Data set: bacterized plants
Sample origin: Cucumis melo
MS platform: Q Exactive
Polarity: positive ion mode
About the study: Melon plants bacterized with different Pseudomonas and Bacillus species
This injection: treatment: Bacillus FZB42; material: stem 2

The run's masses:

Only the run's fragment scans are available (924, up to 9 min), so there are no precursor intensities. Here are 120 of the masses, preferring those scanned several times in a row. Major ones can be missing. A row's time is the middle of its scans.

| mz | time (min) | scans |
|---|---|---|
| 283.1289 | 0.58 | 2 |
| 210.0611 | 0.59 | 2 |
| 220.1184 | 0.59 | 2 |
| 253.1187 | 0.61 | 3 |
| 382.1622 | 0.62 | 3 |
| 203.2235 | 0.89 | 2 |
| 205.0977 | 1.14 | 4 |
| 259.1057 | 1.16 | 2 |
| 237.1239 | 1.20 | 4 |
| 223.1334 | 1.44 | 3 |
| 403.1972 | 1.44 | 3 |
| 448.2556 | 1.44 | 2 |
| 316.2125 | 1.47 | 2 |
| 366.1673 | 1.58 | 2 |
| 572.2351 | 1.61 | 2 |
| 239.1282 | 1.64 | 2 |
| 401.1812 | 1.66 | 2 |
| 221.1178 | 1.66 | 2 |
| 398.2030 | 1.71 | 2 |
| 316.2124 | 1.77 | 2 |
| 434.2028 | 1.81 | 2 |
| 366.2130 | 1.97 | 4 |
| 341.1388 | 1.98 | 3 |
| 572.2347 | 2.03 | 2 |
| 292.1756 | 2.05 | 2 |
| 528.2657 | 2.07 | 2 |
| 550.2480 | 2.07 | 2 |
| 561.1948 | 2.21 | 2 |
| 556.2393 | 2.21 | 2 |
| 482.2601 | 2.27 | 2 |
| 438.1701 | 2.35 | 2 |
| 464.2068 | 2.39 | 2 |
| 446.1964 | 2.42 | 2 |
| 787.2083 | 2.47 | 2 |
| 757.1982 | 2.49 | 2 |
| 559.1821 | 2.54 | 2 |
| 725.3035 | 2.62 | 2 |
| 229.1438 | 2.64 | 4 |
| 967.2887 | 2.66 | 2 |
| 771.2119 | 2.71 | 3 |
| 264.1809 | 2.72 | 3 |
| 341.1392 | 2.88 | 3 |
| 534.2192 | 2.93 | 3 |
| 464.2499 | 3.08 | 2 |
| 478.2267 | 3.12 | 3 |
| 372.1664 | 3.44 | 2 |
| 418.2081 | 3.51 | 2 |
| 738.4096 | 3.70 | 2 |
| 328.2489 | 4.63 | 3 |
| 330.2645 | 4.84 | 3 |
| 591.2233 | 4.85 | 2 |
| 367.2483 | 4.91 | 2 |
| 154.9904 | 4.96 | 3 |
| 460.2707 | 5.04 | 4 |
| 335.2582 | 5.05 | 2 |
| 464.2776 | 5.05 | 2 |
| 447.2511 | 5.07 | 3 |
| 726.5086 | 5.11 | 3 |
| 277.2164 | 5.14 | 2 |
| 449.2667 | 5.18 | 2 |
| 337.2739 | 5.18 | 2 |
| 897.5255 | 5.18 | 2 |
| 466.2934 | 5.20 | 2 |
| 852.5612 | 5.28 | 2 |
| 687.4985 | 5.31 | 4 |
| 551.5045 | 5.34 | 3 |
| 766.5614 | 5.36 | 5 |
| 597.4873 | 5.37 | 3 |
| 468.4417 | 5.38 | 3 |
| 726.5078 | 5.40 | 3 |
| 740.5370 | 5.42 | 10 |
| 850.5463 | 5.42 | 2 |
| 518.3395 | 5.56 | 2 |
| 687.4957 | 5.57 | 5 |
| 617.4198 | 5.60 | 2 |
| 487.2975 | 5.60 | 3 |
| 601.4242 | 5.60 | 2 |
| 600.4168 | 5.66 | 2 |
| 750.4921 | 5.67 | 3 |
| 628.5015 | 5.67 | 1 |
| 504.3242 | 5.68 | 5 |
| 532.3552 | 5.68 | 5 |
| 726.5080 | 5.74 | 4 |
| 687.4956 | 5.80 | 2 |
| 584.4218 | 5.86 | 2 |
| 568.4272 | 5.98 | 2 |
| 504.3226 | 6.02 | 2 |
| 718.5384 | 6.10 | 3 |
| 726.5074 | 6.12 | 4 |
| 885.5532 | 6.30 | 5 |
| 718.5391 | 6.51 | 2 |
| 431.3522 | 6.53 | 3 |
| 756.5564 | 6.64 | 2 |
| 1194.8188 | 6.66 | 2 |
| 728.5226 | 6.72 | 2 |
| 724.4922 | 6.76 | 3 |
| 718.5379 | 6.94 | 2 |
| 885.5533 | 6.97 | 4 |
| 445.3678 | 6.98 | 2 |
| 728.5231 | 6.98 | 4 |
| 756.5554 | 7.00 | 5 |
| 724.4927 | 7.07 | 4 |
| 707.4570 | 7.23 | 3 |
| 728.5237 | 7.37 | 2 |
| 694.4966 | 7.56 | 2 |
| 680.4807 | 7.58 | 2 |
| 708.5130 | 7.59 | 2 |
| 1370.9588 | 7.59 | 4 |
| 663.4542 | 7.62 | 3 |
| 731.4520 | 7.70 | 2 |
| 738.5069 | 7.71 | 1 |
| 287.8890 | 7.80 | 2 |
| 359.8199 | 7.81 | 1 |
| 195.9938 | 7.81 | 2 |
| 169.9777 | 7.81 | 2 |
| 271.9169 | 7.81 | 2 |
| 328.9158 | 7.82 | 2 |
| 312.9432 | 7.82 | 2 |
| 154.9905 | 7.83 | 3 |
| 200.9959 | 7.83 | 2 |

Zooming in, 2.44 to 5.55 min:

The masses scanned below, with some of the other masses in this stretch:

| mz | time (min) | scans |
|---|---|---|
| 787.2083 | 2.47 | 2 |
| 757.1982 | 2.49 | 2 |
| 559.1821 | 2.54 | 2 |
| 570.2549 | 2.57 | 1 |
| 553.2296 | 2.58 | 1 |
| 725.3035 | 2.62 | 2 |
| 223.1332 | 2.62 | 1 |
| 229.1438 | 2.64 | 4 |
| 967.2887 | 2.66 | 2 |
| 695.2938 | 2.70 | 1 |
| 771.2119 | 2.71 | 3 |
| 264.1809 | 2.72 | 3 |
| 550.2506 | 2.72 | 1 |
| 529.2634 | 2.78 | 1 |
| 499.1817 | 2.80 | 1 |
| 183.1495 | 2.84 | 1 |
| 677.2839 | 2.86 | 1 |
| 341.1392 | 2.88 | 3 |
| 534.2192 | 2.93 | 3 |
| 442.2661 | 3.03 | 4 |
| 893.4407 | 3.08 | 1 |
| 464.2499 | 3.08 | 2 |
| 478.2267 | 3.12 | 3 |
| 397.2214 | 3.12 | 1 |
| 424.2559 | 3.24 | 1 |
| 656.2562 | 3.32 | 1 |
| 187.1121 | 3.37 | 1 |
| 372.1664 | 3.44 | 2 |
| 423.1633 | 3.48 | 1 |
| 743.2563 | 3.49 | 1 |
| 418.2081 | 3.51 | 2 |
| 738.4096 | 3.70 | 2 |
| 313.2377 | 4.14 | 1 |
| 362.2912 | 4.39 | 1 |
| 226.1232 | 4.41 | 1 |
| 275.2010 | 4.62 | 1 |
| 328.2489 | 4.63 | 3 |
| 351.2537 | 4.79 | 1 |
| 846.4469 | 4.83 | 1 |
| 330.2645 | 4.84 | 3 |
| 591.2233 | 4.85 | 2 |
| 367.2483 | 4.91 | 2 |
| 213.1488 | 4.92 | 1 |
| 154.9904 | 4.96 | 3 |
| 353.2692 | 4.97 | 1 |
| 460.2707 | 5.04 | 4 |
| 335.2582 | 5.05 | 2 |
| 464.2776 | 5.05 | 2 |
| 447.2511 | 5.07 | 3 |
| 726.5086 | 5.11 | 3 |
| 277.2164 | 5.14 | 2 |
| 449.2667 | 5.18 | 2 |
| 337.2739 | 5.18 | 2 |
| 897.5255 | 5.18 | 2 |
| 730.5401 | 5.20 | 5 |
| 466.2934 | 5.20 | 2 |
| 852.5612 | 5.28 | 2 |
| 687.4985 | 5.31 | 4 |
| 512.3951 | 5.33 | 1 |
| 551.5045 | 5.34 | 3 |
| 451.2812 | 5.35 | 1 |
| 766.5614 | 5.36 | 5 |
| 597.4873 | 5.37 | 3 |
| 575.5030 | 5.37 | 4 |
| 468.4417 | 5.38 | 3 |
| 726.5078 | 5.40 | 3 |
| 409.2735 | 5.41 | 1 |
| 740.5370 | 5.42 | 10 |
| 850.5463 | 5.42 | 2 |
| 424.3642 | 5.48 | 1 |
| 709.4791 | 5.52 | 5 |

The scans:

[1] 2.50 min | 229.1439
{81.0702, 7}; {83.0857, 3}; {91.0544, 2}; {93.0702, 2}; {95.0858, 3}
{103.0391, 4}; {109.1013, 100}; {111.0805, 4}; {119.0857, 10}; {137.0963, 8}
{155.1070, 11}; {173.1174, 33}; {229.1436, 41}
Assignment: Ion C12H21O4+, likely [M+H]+ of C12H20O4; structure open.
Fragment ions: 229.1436 = precursor; 173.1174 = C9H17O3+ loss of C3H4O; 155.1070 = C9H15O2+ loss of C3H6O2; 137.0963 = C9H13O+ loss of C3H8O3; 119.0857 = C9H11+; 109.1013 = C8H13+; 81.0702 = C6H9+

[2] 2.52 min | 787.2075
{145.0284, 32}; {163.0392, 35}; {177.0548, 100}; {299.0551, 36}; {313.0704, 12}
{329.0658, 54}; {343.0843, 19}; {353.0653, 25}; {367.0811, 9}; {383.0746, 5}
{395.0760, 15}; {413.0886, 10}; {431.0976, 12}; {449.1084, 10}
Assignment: [M+H]+ of C37H38O19: COc1cc(C=CC(=O)OCC2OC(OC3C(c4c(O)cc5oc(-c6ccc(O)c(O)c6)cc(=O)c5c4O)OC(CO)C(O)C3O)C(O)C(O)C2O)ccc1O, or an isomer much like it. Likely class: Flavonoids.
Fragment ions: 449.1084 = C21H21O11+; 431.0976 = C21H19O10+; 395.0760 = C21H15O8+; 367.0811 = C20H15O7+; 353.0653 = C19H13O7+; 329.0658 = C17H13O7+; 313.0704 = C17H13O6+; 299.0551 = C16H11O6+; 177.0548 = C10H9O3+; 163.0392 = C9H7O3+; 145.0284 = C9H5O2+
Ranked candidates for C37H38O19 [M+H]+: COc1cc(C=CC(=O)OCC2OC(OC3C(c4c(O)cc5oc(-c6ccc(O)c(O)c6)cc(=O)c5c4O)OC(CO)C(O)C3O)C(O)C(O)C2O)ccc1O 19%; 7-O-(6-feruoylglucosyl)isoorientin, COc1cc(C=CC(=O)OCC2OC(Oc3cc4oc(-c5ccc(O)c(O)c5)cc(=O)c4c(O)c3C3OC(CO)C(O)C(O)C3O)C(O)C(O)C2O)ccc1O 8%; none of these 73%

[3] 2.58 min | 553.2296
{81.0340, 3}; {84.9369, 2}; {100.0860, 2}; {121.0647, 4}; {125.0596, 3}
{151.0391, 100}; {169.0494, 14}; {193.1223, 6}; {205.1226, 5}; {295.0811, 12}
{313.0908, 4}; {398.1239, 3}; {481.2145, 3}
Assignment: Ion C27H37O12+, likely [M+H]+ of C27H36O12; structure open.
Fragment ions: 295.0811 = C14H15O7+; 205.1226 = C13H17O2+; 193.1223 = C12H17O2+; 169.0494 = C8H9O4+; 151.0391 = C8H7O3+

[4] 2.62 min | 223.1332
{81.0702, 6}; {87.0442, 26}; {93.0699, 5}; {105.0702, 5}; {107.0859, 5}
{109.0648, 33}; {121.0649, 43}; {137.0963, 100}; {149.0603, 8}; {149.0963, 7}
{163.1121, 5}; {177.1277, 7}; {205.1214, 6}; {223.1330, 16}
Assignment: Ion formula C13H19O3+; adduct and structure open.
Fragment ions: 223.1330 = precursor; 177.1277 = C12H17O+ loss of CH2O2; 163.1121 = C11H15O+ loss of C2H4O2; 149.0963 = C10H13O+ loss of C3H6O2; 149.0603 = C9H9O2+ loss of C4H10O; 137.0963 = C9H13O+ loss of C4H6O2; 121.0649 = C8H9O+; 109.0648 = C7H9O+; 107.0859 = C8H11+; 105.0702 = C8H9+; 93.0699 = C7H9+; 87.0442 = C4H7O2+; 81.0702 = C6H9+

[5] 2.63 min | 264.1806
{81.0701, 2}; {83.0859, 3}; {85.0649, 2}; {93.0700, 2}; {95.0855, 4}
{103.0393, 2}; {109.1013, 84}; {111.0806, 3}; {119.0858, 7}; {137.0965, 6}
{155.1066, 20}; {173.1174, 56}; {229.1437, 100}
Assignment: A weak lead: MG 9:1;O, C12H22O5, [M+NH4]+.
Fragment ions: 229.1437 = C12H21O4+ loss of H2O + NH3; 173.1174 = C9H17O3+ loss of C3H9NO2; 155.1066 = C9H15O2+; 137.0965 = C9H13O+; 119.0858 = C9H11+; 109.1013 = C8H13+; 95.0855 = C7H11+

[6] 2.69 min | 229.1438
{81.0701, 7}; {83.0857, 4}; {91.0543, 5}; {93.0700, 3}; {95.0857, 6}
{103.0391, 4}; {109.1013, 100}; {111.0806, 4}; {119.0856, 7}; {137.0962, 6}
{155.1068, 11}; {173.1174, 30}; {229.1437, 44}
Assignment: Comes out with scan 5, and the two masses fit one molecule, C12H22O5, as [M+NH4]+ there and [M+H-H2O]+ here. So this ion is probably C12H21O4+.
Fragment ions: 229.1437 = precursor; 173.1174 = C9H17O3+ loss of C3H4O; 155.1068 = C9H15O2+ loss of C3H6O2; 137.0962 = C9H13O+ loss of C3H8O3; 119.0856 = C9H11+; 111.0806 = C7H11O+; 109.1013 = C8H13+; 103.0391 = C4H7O3+; 95.0857 = C7H11+; 91.0543 = C7H7+; 83.0857 = C6H11+; 81.0701 = C6H9+

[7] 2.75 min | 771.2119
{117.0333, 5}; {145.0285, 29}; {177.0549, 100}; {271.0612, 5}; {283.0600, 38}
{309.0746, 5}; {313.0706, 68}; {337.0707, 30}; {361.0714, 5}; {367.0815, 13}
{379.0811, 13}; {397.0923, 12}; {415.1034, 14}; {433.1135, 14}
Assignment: Ion formula C37H39O18+; adduct and structure open.
Fragment ions: 433.1135 = C21H21O10+; 415.1034 = C21H19O9+; 397.0923 = C21H17O8+; 379.0811 = C21H15O7+; 367.0815 = C20H15O7+; 361.0714 = C21H13O6+; 337.0707 = C19H13O6+; 313.0706 = C17H13O6+; 283.0600 = C16H11O5+; 271.0612 = C15H11O5+; 177.0549 = C10H9O3+; 145.0285 = C9H5O2+; 117.0333 = C8H5O+

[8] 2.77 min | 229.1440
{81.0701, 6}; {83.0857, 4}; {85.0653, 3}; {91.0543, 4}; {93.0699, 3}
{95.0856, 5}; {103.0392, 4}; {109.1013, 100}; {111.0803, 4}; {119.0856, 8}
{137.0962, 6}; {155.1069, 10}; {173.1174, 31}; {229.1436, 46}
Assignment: Elutes with scan 5, and together they fit one molecule, C12H22O5, as [M+NH4]+ there and [M+H-H2O]+ here. That would make the ion C12H21O4+.
Fragment ions: 229.1436 = precursor; 173.1174 = C9H17O3+ loss of C3H4O; 155.1069 = C9H15O2+ loss of C3H6O2; 137.0962 = C9H13O+ loss of C3H8O3; 119.0856 = C9H11+; 109.1013 = C8H13+; 95.0856 = C7H11+; 81.0701 = C6H9+

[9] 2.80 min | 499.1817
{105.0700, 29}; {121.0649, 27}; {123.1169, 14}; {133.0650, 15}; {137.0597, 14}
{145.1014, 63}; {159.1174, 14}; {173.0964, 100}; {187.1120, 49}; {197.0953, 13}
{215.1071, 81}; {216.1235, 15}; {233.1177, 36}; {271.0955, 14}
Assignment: Best ion formula, uncertain: C23H31O12+.
Fragment ions: 233.1177 = C14H17O3+; 215.1071 = C14H15O2+; 197.0953 = C14H13O+; 187.1120 = C13H15O+; 173.0964 = C12H13O+; 159.1174 = C12H15+; 145.1014 = C11H13+; 137.0597 = C8H9O2+; 133.0650 = C9H9O+; 123.1169 = C9H15+; 121.0649 = C8H9O+; 105.0700 = C8H9+

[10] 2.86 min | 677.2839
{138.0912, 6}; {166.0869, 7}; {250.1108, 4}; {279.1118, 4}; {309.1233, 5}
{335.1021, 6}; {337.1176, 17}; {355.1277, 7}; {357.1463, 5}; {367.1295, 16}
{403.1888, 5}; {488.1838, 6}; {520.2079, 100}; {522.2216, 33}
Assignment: Ion C35H41N4O10+, likely [M+H]+ of C35H40N4O10; structure open.
Fragment ions: 522.2216 = C25H34N2O10+•; 520.2079 = C28H30N3O7+; 367.1295 = C20H19N2O5+; 337.1176 = C19H17N2O4+; 335.1021 = C19H15N2O4+; 309.1233 = C18H17N2O3+; 166.0869 = C9H12NO2+; 138.0912 = C8H12NO+

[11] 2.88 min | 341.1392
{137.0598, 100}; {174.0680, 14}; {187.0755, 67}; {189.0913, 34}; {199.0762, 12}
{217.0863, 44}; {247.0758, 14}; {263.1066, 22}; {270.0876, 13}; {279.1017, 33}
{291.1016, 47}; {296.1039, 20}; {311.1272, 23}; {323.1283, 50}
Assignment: Ion formula C20H21O5+; adduct and structure open.
Fragment ions: 323.1283 = C20H19O4+ loss of H2O; 311.1272 = C19H19O4+ loss of CH2O; 296.1039 = C18H16O4+•; 291.1016 = C19H15O3+; 279.1017 = C18H15O3+ loss of C2H6O2; 263.1066 = C18H15O2+ loss of C2H6O3; 247.0758 = C17H11O2+; 217.0863 = C13H13O3+; 199.0762 = C13H11O2+; 189.0913 = C12H13O2+; 187.0755 = C12H11O2+; 174.0680 = C11H10O2+•; 137.0598 = C8H9O2+

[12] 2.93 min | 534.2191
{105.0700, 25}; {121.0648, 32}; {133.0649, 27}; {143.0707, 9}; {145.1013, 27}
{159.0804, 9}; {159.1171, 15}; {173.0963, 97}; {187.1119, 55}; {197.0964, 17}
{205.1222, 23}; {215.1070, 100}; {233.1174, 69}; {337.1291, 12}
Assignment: Ion C23H36NO13+, likely [M+NH4]+ of C23H32O13; structure open.
Fragment ions: 337.1291 = C17H21O7+; 233.1174 = C14H17O3+; 215.1070 = C14H15O2+; 205.1222 = C13H17O2+; 197.0964 = C14H13O+; 187.1119 = C13H15O+; 173.0963 = C12H13O+; 159.1171 = C12H15+; 159.0804 = C11H11O+; 145.1013 = C11H13+; 143.0707 = C7H11O3+; 133.0649 = C9H9O+; 121.0648 = C8H9O+; 105.0700 = C8H9+

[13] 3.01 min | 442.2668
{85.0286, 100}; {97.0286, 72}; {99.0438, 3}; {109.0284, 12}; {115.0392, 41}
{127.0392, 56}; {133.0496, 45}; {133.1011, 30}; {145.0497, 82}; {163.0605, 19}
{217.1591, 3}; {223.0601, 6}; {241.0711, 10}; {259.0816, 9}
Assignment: 2-octoxy-6-[[(2S,3R,4S,5R)-3,4,5-trihydroxyoxan-2-yl]oxymethyl]oxane-3,4,5-triol, C19H36O10, [M+NH4]+, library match (level 2). SMILES CCCCCCCCOC1OC(COC2OCC(O)C(O)C2O)C(O)C(O)C1O Isomers are not excluded.
Fragment ions: 241.0711 = C11H13O6+; 223.0601 = C11H11O5+; 163.0605 = C6H11O5+; 145.0497 = C6H9O4+; 133.0496 = C5H9O4+; 127.0392 = C6H7O3+; 115.0392 = C5H7O3+; 109.0284 = C6H5O2+; 99.0438 = C5H7O2+; 97.0286 = C5H5O2+; 85.0286 = C4H5O2+

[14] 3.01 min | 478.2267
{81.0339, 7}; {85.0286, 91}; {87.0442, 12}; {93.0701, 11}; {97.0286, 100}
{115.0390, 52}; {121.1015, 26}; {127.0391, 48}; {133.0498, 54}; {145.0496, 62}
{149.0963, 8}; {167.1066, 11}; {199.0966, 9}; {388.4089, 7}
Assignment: Ion C21H36NO11+, likely [M+NH4]+ of C21H32O11; structure open.
Fragment ions: 199.0966 = C10H15O4+; 167.1066 = C10H15O2+; 149.0963 = C10H13O+; 145.0496 = C6H9O4+; 133.0498 = C5H9O4+; 127.0391 = C6H7O3+; 121.1015 = C9H13+; 115.0390 = C5H7O3+; 97.0286 = C5H5O2+; 93.0701 = C7H9+; 87.0442 = C4H7O2+; 85.0286 = C4H5O2+; 81.0339 = C5H5O+

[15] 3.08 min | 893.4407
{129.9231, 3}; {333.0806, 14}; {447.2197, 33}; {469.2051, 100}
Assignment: Best ion formula, uncertain: C42H69O20+. Another ion of the same compound would help confirm this.

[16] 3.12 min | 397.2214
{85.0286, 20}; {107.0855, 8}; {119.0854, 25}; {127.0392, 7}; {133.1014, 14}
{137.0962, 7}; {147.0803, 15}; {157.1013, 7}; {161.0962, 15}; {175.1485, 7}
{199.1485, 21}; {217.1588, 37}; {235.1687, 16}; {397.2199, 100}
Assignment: Losses from the precursor: C6H10O5 to 235.1687, C6H12O6 to 217.1588. By mass alone: 157.1013 C12H13+, 137.0962 C9H13O+, 133.1014 C10H13+, 127.0392 C6H7O3+, 119.0854 C9H11+, 107.0855 C8H11+, 85.0286 C4H5O2+. Candidate ion formulas, none certain: C21H33O7+ 0.22. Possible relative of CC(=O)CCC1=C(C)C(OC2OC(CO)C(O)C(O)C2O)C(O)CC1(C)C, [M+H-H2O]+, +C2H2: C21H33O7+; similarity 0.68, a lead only.

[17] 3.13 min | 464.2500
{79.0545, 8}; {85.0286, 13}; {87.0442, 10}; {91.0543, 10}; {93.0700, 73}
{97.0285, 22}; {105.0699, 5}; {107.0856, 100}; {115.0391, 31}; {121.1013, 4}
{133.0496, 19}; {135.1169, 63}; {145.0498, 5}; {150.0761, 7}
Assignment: [M+NH4]+ of C21H34O10; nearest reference CC1(C)C2CC=C(COC3OC(COC4OCC(O)(CO)C4O)C(O)C(O)C3O)C1C2, or a close isomer.
Fragment ions: 150.0761 = C5H12NO4+; 145.0498 = C6H9O4+; 135.1169 = C10H15+; 133.0496 = C5H9O4+; 115.0391 = C5H7O3+; 107.0856 = C8H11+; 105.0699 = C8H9+; 97.0285 = C5H5O2+; 93.0700 = C7H9+; 91.0543 = C7H7+; 87.0442 = C4H7O2+; 85.0286 = C4H5O2+; 79.0545 = C6H7+

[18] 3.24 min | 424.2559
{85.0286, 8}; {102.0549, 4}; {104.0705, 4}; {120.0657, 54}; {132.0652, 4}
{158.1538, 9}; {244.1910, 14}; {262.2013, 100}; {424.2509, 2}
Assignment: Losses from the precursor: C6H12O6 to 244.1910. Candidate ion formulas, none certain: C19H38NO9+ 0.69. Assuming C19H38NO9+: assigned product ions: 262.2013 C13H28NO4+, 244.1910 C13H26NO3+, 158.1538 C9H20NO+, 120.0657 C4H10NO3+, 104.0705 C4H10NO2+, 102.0549 C4H8NO2+, 85.0286 C4H5O2+.

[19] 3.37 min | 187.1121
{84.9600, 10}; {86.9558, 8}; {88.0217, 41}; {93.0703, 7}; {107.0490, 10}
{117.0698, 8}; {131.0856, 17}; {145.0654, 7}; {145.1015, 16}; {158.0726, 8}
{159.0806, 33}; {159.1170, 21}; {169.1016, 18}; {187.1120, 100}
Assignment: Ion formula C13H15O+; adduct and structure open.
Fragment ions: 187.1120 = precursor; 169.1016 = C13H13+ loss of H2O; 159.1170 = C12H15+ loss of CO; 159.0806 = C11H11O+ loss of C2H4; 158.0726 = C11H10O+•; 145.1015 = C11H13+ loss of C2H2O; 145.0654 = C10H9O+ loss of C3H6; 131.0856 = C10H11+ loss of C3H4O; 117.0698 = C9H9+ loss of C4H6O; 107.0490 = C7H7O+ loss of C6H8; 93.0703 = C7H9+ loss of C6H6O

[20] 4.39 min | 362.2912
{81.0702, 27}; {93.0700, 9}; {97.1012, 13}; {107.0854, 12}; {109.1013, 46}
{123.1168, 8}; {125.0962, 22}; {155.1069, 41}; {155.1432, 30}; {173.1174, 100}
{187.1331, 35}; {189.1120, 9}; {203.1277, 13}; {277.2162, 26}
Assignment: Ion C19H40NO5+, likely [M+NH4]+ of C19H36O5; structure open. Likely class: Fatty Acyls.
Fragment ions: 277.2162 = C18H29O2+; 203.1277 = C10H19O4+; 189.1120 = C9H17O4+; 187.1331 = C10H19O3+; 173.1174 = C9H17O3+; 155.1432 = C10H19O+; 155.1069 = C9H15O2+; 125.0962 = C8H13O+; 123.1168 = C9H15+; 109.1013 = C8H13+; 107.0854 = C8H11+; 97.1012 = C7H13+; 93.0700 = C7H9+; 81.0702 = C6H9+

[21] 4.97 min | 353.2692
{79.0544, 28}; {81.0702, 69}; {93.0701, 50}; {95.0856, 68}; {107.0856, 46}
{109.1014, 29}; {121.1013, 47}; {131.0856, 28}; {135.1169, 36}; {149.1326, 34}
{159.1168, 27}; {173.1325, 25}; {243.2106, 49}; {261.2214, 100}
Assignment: A weak lead: MG 18:3, C21H36O4, [M+H]+.
Fragment ions: 261.2214 = C18H29O+ loss of C3H8O3; 243.2106 = C18H27+; 173.1325 = C13H17+; 159.1168 = C12H15+; 149.1326 = C11H17+; 135.1169 = C10H15+; 131.0856 = C10H11+; 121.1013 = C9H13+; 109.1014 = C8H13+; 107.0856 = C8H11+; 95.0856 = C7H11+; 93.0701 = C7H9+; 81.0702 = C6H9+; 79.0544 = C6H7+

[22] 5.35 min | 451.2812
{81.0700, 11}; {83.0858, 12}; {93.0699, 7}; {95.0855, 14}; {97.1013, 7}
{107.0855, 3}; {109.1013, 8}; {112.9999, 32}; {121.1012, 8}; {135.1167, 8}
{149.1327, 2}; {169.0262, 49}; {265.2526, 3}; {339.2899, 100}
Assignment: Tentatively CCCCCCCCC=CCCCCCCCC(=O)OCC(O)COP(=O)(O)OC or a related isomer (C22H43O7P, [M+H]+).
Fragment ions: 339.2899 = C21H39O3+; 169.0262 = C4H10O5P+; 135.1167 = C10H15+; 121.1012 = C9H13+; 112.9999 = CH6O4P+; 109.1013 = C8H13+; 97.1013 = C7H13+; 95.0855 = C7H11+; 93.0699 = C7H9+; 83.0858 = C6H11+; 81.0700 = C6H9+

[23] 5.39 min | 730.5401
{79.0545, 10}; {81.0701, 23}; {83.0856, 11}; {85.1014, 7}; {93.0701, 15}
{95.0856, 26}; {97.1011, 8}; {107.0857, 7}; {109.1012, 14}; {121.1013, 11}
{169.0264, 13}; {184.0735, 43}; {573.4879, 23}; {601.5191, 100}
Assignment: Ion C40H77NO8P+, likely [M+H]+ of C40H76NO8P; structure open. Likely class: Glycerophospholipids.
Fragment ions: 601.5191 = C39H69O4+; 573.4879 = C37H65O4+; 184.0735 = C5H15NO4P+; 169.0264 = C4H10O5P+; 121.1013 = C9H13+; 109.1012 = C8H13+; 107.0857 = C8H11+; 97.1011 = C7H13+; 95.0856 = C7H11+; 93.0701 = C7H9+; 85.1014 = C6H13+; 83.0856 = C6H11+; 81.0701 = C6H9+; 79.0545 = C6H7+
Ranked candidates for C40H73O8P [M+NH4]+: CCC=CCC=CCC=CCCCCCCCC(=O)OC(COC(=O)CCCCCCCCCCCCCCCCC)COP(=O)(O)OC 19%; none of these 81%

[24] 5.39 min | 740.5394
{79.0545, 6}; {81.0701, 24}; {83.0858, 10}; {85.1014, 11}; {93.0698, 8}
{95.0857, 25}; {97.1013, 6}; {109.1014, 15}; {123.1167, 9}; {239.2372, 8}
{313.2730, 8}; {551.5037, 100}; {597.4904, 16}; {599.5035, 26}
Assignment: By mass alone: 123.1167 C9H15+, 109.1014 C8H13+, 97.1013 C7H13+, 95.0857 C7H11+, 93.0698 C7H9+, 85.1014 C6H13+, 83.0858 C6H11+, 81.0701 C6H9+, 79.0545 C6H7+. Candidate ion formulas, none certain: C45H75NO5P+ 0.09.

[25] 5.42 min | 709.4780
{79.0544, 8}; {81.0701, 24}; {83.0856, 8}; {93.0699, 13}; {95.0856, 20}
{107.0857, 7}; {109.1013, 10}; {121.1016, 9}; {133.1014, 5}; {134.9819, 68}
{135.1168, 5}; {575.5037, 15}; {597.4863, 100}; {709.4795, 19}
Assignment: Ion C38H71NaO8P+, likely [M+Na]+ of C38H71O8P; structure open.
Fragment ions: 709.4795 = precursor; 575.5037 = C37H67O4+; 135.1168 = C10H15+; 134.9819 = CH5NaO4P+; 133.1014 = C10H13+; 121.1016 = C9H13+; 109.1013 = C8H13+; 107.0857 = C8H11+; 95.0856 = C7H11+; 93.0699 = C7H9+; 83.0856 = C6H11+; 81.0701 = C6H9+; 79.0544 = C6H7+

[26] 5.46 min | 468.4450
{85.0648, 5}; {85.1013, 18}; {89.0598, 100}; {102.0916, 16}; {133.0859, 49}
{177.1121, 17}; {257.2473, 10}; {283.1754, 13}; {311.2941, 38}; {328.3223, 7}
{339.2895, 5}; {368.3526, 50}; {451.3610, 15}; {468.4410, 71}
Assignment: By mass alone: 133.0859 C6H13O3+, 102.0916 C5H12NO+, 89.0598 C4H9O2+, 85.1013 C6H13+.

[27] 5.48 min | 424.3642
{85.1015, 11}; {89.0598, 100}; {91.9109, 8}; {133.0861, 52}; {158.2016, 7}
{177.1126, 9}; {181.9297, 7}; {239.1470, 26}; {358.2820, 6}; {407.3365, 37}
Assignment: Likely Laureth-5, CCCCCCCCCCCCOCCOCCOCCOCCOCCO or a close isomer (C22H46O6, [M+NH4]+). Likely class: Organooxygen compounds.
Fragment ions: 407.3365 = C22H47O6+ loss of NH3; 85.1015 = C6H13+

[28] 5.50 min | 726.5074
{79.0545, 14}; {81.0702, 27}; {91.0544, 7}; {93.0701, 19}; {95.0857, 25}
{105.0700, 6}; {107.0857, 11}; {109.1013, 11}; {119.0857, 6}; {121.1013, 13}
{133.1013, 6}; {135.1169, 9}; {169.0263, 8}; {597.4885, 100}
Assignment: Tentatively CCC=CCC=CCC=CCCCCCCCC(=O)OC(COC(=O)CCCCCCCC=CCC=CCCCCC)COP(=O)(O)OC or a related isomer (C40H69O8P, [M+NH4]+).
Fragment ions: 597.4885 = C39H65O4+; 169.0263 = C4H10O5P+; 135.1169 = C10H15+; 133.1013 = C10H13+; 121.1013 = C9H13+; 119.0857 = C9H11+; 109.1013 = C8H13+; 107.0857 = C8H11+; 105.0700 = C8H9+; 95.0857 = C7H11+; 93.0701 = C7H9+; 91.0544 = C7H7+; 81.0702 = C6H9+; 79.0545 = C6H7+

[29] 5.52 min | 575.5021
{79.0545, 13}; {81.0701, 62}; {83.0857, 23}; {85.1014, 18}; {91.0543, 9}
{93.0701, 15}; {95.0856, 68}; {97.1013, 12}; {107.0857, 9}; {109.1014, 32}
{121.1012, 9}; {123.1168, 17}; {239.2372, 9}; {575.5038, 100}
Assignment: Best ion formula, uncertain: C37H67O4+. This spectrum alone may not be enough to confirm it.
Fragment ions: 575.5038 = precursor; 239.2372 = C16H31O+; 123.1168 = C9H15+; 121.1012 = C9H13+; 109.1014 = C8H13+; 107.0857 = C8H11+; 97.1013 = C7H13+; 95.0856 = C7H11+; 93.0701 = C7H9+; 91.0543 = C7H7+; 85.1014 = C6H13+; 83.0857 = C6H11+; 81.0701 = C6H9+; 79.0545 = C6H7+

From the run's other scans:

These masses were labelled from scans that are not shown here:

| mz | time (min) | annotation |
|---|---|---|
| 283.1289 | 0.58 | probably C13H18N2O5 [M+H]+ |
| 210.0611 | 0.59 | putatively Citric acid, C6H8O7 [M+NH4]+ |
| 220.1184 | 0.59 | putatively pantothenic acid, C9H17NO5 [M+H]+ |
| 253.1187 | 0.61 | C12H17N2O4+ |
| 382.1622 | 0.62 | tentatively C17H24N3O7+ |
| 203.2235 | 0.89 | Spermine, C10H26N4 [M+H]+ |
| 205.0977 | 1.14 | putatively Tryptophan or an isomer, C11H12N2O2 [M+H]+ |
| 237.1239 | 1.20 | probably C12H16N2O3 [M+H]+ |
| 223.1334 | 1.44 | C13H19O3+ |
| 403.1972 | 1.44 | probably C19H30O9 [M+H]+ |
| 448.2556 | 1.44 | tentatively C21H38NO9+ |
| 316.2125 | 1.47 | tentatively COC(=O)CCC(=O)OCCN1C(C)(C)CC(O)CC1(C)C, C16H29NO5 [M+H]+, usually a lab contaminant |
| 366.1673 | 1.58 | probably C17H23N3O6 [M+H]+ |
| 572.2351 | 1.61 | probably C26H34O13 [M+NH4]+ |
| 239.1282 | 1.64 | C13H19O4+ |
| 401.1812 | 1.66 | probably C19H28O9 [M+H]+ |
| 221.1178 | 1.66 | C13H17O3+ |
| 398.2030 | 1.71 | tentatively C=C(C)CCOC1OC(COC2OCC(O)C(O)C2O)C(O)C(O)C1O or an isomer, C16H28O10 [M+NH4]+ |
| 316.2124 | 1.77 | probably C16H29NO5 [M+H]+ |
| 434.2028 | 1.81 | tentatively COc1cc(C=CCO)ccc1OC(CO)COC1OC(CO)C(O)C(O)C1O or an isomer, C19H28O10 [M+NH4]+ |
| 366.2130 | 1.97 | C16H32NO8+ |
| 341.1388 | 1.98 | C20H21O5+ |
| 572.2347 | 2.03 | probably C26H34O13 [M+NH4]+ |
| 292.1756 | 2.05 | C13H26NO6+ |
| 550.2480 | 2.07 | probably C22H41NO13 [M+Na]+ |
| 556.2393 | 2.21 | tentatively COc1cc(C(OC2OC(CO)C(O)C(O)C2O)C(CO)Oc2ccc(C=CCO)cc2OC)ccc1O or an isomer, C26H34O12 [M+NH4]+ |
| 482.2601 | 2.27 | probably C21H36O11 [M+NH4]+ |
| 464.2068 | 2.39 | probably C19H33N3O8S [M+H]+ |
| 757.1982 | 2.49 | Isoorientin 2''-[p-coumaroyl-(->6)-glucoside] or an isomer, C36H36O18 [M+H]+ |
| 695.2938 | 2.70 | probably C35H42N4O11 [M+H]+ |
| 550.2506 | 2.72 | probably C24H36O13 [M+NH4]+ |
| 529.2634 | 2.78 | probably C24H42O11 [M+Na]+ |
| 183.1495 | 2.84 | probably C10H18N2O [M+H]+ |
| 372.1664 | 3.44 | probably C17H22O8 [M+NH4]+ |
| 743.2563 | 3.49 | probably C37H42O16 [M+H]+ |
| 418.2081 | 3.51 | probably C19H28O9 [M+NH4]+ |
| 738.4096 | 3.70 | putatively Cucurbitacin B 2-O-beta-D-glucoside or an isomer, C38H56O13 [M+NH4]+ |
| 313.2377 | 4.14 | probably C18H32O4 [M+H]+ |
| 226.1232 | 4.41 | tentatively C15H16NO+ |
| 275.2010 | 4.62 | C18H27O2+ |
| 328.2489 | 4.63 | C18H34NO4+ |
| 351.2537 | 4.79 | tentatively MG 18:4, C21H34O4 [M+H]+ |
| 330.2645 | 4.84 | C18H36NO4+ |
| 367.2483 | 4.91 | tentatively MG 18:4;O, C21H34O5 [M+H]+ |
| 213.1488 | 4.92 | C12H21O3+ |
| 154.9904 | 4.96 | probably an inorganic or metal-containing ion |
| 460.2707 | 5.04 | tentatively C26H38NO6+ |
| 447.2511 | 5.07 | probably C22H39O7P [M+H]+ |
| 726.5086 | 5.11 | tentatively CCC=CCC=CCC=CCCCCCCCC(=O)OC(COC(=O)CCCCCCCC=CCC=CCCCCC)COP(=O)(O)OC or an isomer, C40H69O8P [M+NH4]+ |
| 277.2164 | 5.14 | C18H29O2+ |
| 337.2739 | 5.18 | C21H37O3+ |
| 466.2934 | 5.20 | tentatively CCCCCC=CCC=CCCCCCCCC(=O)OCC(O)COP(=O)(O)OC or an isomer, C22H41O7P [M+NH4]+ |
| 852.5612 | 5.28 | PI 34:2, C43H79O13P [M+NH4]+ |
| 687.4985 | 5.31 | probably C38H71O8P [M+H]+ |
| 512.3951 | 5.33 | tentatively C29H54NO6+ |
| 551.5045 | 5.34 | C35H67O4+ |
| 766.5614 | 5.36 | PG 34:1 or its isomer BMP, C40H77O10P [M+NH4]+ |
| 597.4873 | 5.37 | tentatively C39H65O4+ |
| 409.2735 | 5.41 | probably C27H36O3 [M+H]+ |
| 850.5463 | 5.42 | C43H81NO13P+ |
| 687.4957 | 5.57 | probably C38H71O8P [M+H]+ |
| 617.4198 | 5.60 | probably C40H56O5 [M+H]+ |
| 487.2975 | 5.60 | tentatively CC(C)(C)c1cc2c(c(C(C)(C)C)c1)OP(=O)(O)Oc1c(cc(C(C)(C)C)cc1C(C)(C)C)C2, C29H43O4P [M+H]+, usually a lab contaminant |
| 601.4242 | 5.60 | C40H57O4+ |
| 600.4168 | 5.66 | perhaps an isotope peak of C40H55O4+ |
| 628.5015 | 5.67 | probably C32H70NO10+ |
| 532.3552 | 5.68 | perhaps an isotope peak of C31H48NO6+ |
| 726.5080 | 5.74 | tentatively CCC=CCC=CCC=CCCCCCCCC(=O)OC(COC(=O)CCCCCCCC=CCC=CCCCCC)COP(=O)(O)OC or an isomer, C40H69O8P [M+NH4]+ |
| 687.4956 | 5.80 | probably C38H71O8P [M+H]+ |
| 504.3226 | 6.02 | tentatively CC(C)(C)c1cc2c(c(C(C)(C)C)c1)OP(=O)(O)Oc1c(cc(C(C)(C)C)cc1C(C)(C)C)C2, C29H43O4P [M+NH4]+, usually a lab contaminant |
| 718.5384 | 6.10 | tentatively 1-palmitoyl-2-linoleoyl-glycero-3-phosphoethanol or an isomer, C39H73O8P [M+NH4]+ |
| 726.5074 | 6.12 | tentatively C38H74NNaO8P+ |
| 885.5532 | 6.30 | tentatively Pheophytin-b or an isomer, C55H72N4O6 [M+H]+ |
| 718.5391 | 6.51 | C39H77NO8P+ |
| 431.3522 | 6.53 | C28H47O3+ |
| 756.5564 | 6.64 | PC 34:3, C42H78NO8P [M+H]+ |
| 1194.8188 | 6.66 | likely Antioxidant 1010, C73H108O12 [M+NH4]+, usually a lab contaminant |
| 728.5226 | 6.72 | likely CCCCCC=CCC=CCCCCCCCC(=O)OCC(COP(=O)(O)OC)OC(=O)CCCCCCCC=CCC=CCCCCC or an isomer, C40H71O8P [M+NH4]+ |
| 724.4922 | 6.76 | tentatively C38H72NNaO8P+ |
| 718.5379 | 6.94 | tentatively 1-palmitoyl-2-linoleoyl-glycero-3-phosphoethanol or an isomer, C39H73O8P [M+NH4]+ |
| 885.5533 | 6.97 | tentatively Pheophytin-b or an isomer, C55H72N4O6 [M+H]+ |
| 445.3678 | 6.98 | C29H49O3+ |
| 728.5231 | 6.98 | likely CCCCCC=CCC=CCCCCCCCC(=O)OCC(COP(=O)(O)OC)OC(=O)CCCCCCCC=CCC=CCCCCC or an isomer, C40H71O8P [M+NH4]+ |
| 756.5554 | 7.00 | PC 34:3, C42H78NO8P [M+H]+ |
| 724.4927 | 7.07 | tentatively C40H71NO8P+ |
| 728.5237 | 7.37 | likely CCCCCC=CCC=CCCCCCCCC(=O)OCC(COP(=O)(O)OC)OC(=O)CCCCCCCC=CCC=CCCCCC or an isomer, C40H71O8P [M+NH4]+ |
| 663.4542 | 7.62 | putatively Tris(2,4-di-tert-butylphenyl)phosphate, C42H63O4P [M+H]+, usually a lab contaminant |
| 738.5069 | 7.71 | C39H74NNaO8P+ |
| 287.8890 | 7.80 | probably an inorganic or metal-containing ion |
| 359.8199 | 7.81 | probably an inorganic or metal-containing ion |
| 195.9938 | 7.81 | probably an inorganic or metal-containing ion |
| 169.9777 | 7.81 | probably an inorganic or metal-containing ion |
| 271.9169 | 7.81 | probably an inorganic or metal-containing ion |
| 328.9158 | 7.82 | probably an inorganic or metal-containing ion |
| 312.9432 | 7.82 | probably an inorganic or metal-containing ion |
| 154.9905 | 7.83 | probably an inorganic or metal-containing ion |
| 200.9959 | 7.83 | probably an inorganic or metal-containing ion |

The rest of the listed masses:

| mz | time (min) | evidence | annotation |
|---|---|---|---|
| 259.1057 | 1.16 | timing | probably [M+Na]+ of the molecule that gives 237.1239 (C12H16N2O3) |
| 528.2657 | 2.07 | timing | probably [M+H]+ of the molecule that gives 550.2480 (C22H41NO13) |
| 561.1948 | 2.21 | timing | probably [M+Na]+ of the molecule that gives 556.2393 (C26H34O12) |
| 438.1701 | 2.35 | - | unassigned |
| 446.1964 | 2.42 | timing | probably [M+H-H2O]+ of the molecule that gives 464.2068 (C19H33N3O8S) |
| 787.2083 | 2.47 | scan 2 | COc1cc(C=CC(=O)OCC2OC(OC3C(c4c(O)cc5oc(-c6ccc(O)c(O)c6)cc(=O)c5c4O)OC(CO)C(O)C3O)C(O)C(O)C2O)ccc1O or an isomer, C37H38O19 [M+H]+ |
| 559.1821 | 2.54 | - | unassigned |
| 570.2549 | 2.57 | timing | probably [M+NH4]+ of the molecule that gives 553.2296 (C27H36O12) |
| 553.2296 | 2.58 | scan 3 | probably C27H36O12 [M+H]+ |
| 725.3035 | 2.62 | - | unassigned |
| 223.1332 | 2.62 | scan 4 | C13H19O3+ |
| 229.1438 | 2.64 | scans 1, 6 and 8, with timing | probably [M+H-H2O]+ of the molecule that gives 264.1809 (tentatively MG 9:1;O) |
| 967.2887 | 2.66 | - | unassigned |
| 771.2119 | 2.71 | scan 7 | C37H39O18+ |
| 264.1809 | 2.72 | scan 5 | tentatively MG 9:1;O, C12H22O5 [M+NH4]+ |
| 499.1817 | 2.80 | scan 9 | tentatively C23H31O12+ |
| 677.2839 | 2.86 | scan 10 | probably C35H40N4O10 [M+H]+ |
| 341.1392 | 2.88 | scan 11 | C20H21O5+ |
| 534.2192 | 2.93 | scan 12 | probably C23H32O13 [M+NH4]+ |
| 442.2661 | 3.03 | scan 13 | putatively 2-octoxy-6-[[(2S,3R,4S,5R)-3,4,5-trihydroxyoxan-2-yl]oxymethyl]oxane-3,4,5-triol or an isomer, C19H36O10 [M+NH4]+ |
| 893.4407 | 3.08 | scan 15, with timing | probably [2M+H]+ of the molecule that gives 464.2499 (C21H34O10) |
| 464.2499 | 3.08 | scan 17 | tentatively CC1(C)C2CC=C(COC3OC(COC4OCC(O)(CO)C4O)C(O)C(O)C3O)C1C2 or an isomer, C21H34O10 [M+NH4]+ |
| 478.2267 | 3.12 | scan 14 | probably C21H32O11 [M+NH4]+ |
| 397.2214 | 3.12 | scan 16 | unassigned |
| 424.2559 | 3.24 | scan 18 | unassigned |
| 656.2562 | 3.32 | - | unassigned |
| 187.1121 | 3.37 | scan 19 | C13H15O+ |
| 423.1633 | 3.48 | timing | probably [M+Na]+ of the molecule that gives 418.2081 (C19H28O9) |
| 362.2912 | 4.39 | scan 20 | probably C19H36O5 [M+NH4]+ |
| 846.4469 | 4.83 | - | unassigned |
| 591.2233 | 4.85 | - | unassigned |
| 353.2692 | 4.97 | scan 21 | tentatively MG 18:3, C21H36O4 [M+H]+ |
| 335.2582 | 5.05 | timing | probably [M+H-H2O]+ of the molecule that gives 353.2692 (tentatively MG 18:3) |
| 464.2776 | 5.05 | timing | probably [M+NH4]+ of the molecule that gives 447.2511 (C22H39O7P) |
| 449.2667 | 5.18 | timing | probably [M+H]+ of the molecule that gives 466.2934 (tentatively CCCCCC=CCC=CCCCCCCCC(=O)OCC(O)COP(=O)(O)OC or an isomer) |
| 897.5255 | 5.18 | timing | probably [2M+H]+ of the molecule that gives 466.2934 (tentatively CCCCCC=CCC=CCCCCCCCC(=O)OCC(O)COP(=O)(O)OC or an isomer) |
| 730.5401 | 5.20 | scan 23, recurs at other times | probably C40H76NO8P [M+H]+ (perhaps background, or a peak's tail) |
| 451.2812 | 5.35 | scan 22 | tentatively CCCCCCCCC=CCCCCCCCC(=O)OCC(O)COP(=O)(O)OC or an isomer, C22H43O7P [M+H]+ |
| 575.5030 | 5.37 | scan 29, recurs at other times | tentatively C37H67O4+ (perhaps background, or a peak's tail) |
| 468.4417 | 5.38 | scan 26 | unassigned |
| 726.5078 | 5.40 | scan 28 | tentatively CCC=CCC=CCC=CCCCCCCCC(=O)OC(COC(=O)CCCCCCCC=CCC=CCCCCC)COP(=O)(O)OC or an isomer, C40H69O8P [M+NH4]+ |
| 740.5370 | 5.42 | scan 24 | unassigned |
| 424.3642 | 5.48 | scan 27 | likely Laureth-5 or an isomer, C22H46O6 [M+NH4]+, usually a lab contaminant |
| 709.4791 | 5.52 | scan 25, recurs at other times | probably C38H71O8P [M+Na]+ (perhaps background, or a peak's tail) |
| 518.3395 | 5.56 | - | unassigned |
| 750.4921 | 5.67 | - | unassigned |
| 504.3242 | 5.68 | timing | probably [M+NH4]+ of the molecule that gives 487.2975 (C29H43O4P), usually a lab contaminant |
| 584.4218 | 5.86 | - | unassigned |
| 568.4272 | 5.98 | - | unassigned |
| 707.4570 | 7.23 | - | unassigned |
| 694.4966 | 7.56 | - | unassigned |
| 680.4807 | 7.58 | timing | probably [M+NH4]+ of the molecule that gives 663.4542 (putatively Tris(2,4-di-tert-butylphenyl)phosphate), usually a lab contaminant |
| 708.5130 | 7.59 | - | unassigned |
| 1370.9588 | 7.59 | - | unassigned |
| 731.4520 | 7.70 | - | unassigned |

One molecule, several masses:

- At 1.20 min, 2 masses probably come from one molecule, C12H16N2O3: 237.1239 [M+H]+ and 259.1057 [M+Na]+.
- At 2.07 min, 2 masses probably come from one molecule, C22H41NO13: 550.2480 [M+Na]+ and 528.2657 [M+H]+.
- At 2.21 min, 2 masses probably come from one molecule, tentatively COc1cc(C(OC2OC(CO)C(O)C(O)C2O)C(CO)Oc2ccc(C=CCO)cc2OC)ccc1O or an isomer (C26H34O12): 556.2393 [M+NH4]+ and 561.1948 [M+Na]+.
- At 2.39 min, 2 masses probably come from one molecule, C19H33N3O8S: 464.2068 [M+H]+ and 446.1964 [M+H-H2O]+.
- At 2.58 min, 2 masses probably come from one molecule, C27H36O12: 553.2296 [M+H]+ and 570.2549 [M+NH4]+.
- At 2.72 min, 2 masses probably come from one molecule, tentatively MG 9:1;O (C12H22O5): 264.1809 [M+NH4]+ and 229.1438 [M+H-H2O]+.
- At 3.08 min, 2 masses probably come from one molecule, tentatively CC1(C)C2CC=C(COC3OC(COC4OCC(O)(CO)C4O)C(O)C(O)C3O)C1C2 or an isomer (C21H34O10): 464.2499 [M+NH4]+ and 893.4407 [2M+H]+.
- At 3.51 min, 2 masses probably come from one molecule, C19H28O9: 418.2081 [M+NH4]+ and 423.1633 [M+Na]+.
- At 4.97 min, 2 masses probably come from one molecule, tentatively MG 18:3 (C21H36O4): 353.2692 [M+H]+ and 335.2582 [M+H-H2O]+.
- At 5.07 min, 2 masses probably come from one molecule, C22H39O7P: 447.2511 [M+H]+ and 464.2776 [M+NH4]+.
- At 5.20 min, 3 masses probably come from one molecule, tentatively CCCCCC=CCC=CCCCCCCCC(=O)OCC(O)COP(=O)(O)OC or an isomer (C22H41O7P): 466.2934 [M+NH4]+, 449.2667 [M+H]+ and 897.5255 [2M+H]+.
- At 5.60 min, 2 masses probably come from one molecule, tentatively CC(C)(C)c1cc2c(c(C(C)(C)C)c1)OP(=O)(O)Oc1c(cc(C(C)(C)C)cc1C(C)(C)C)C2 (C29H43O4P), usually a lab contaminant: 487.2975 [M+H]+ and 504.3242 [M+NH4]+.
- At 7.62 min, 2 masses probably come from one molecule, putatively Tris(2,4-di-tert-butylphenyl)phosphate (C42H63O4P), usually a lab contaminant: 663.4542 [M+H]+ and 680.4807 [M+NH4]+.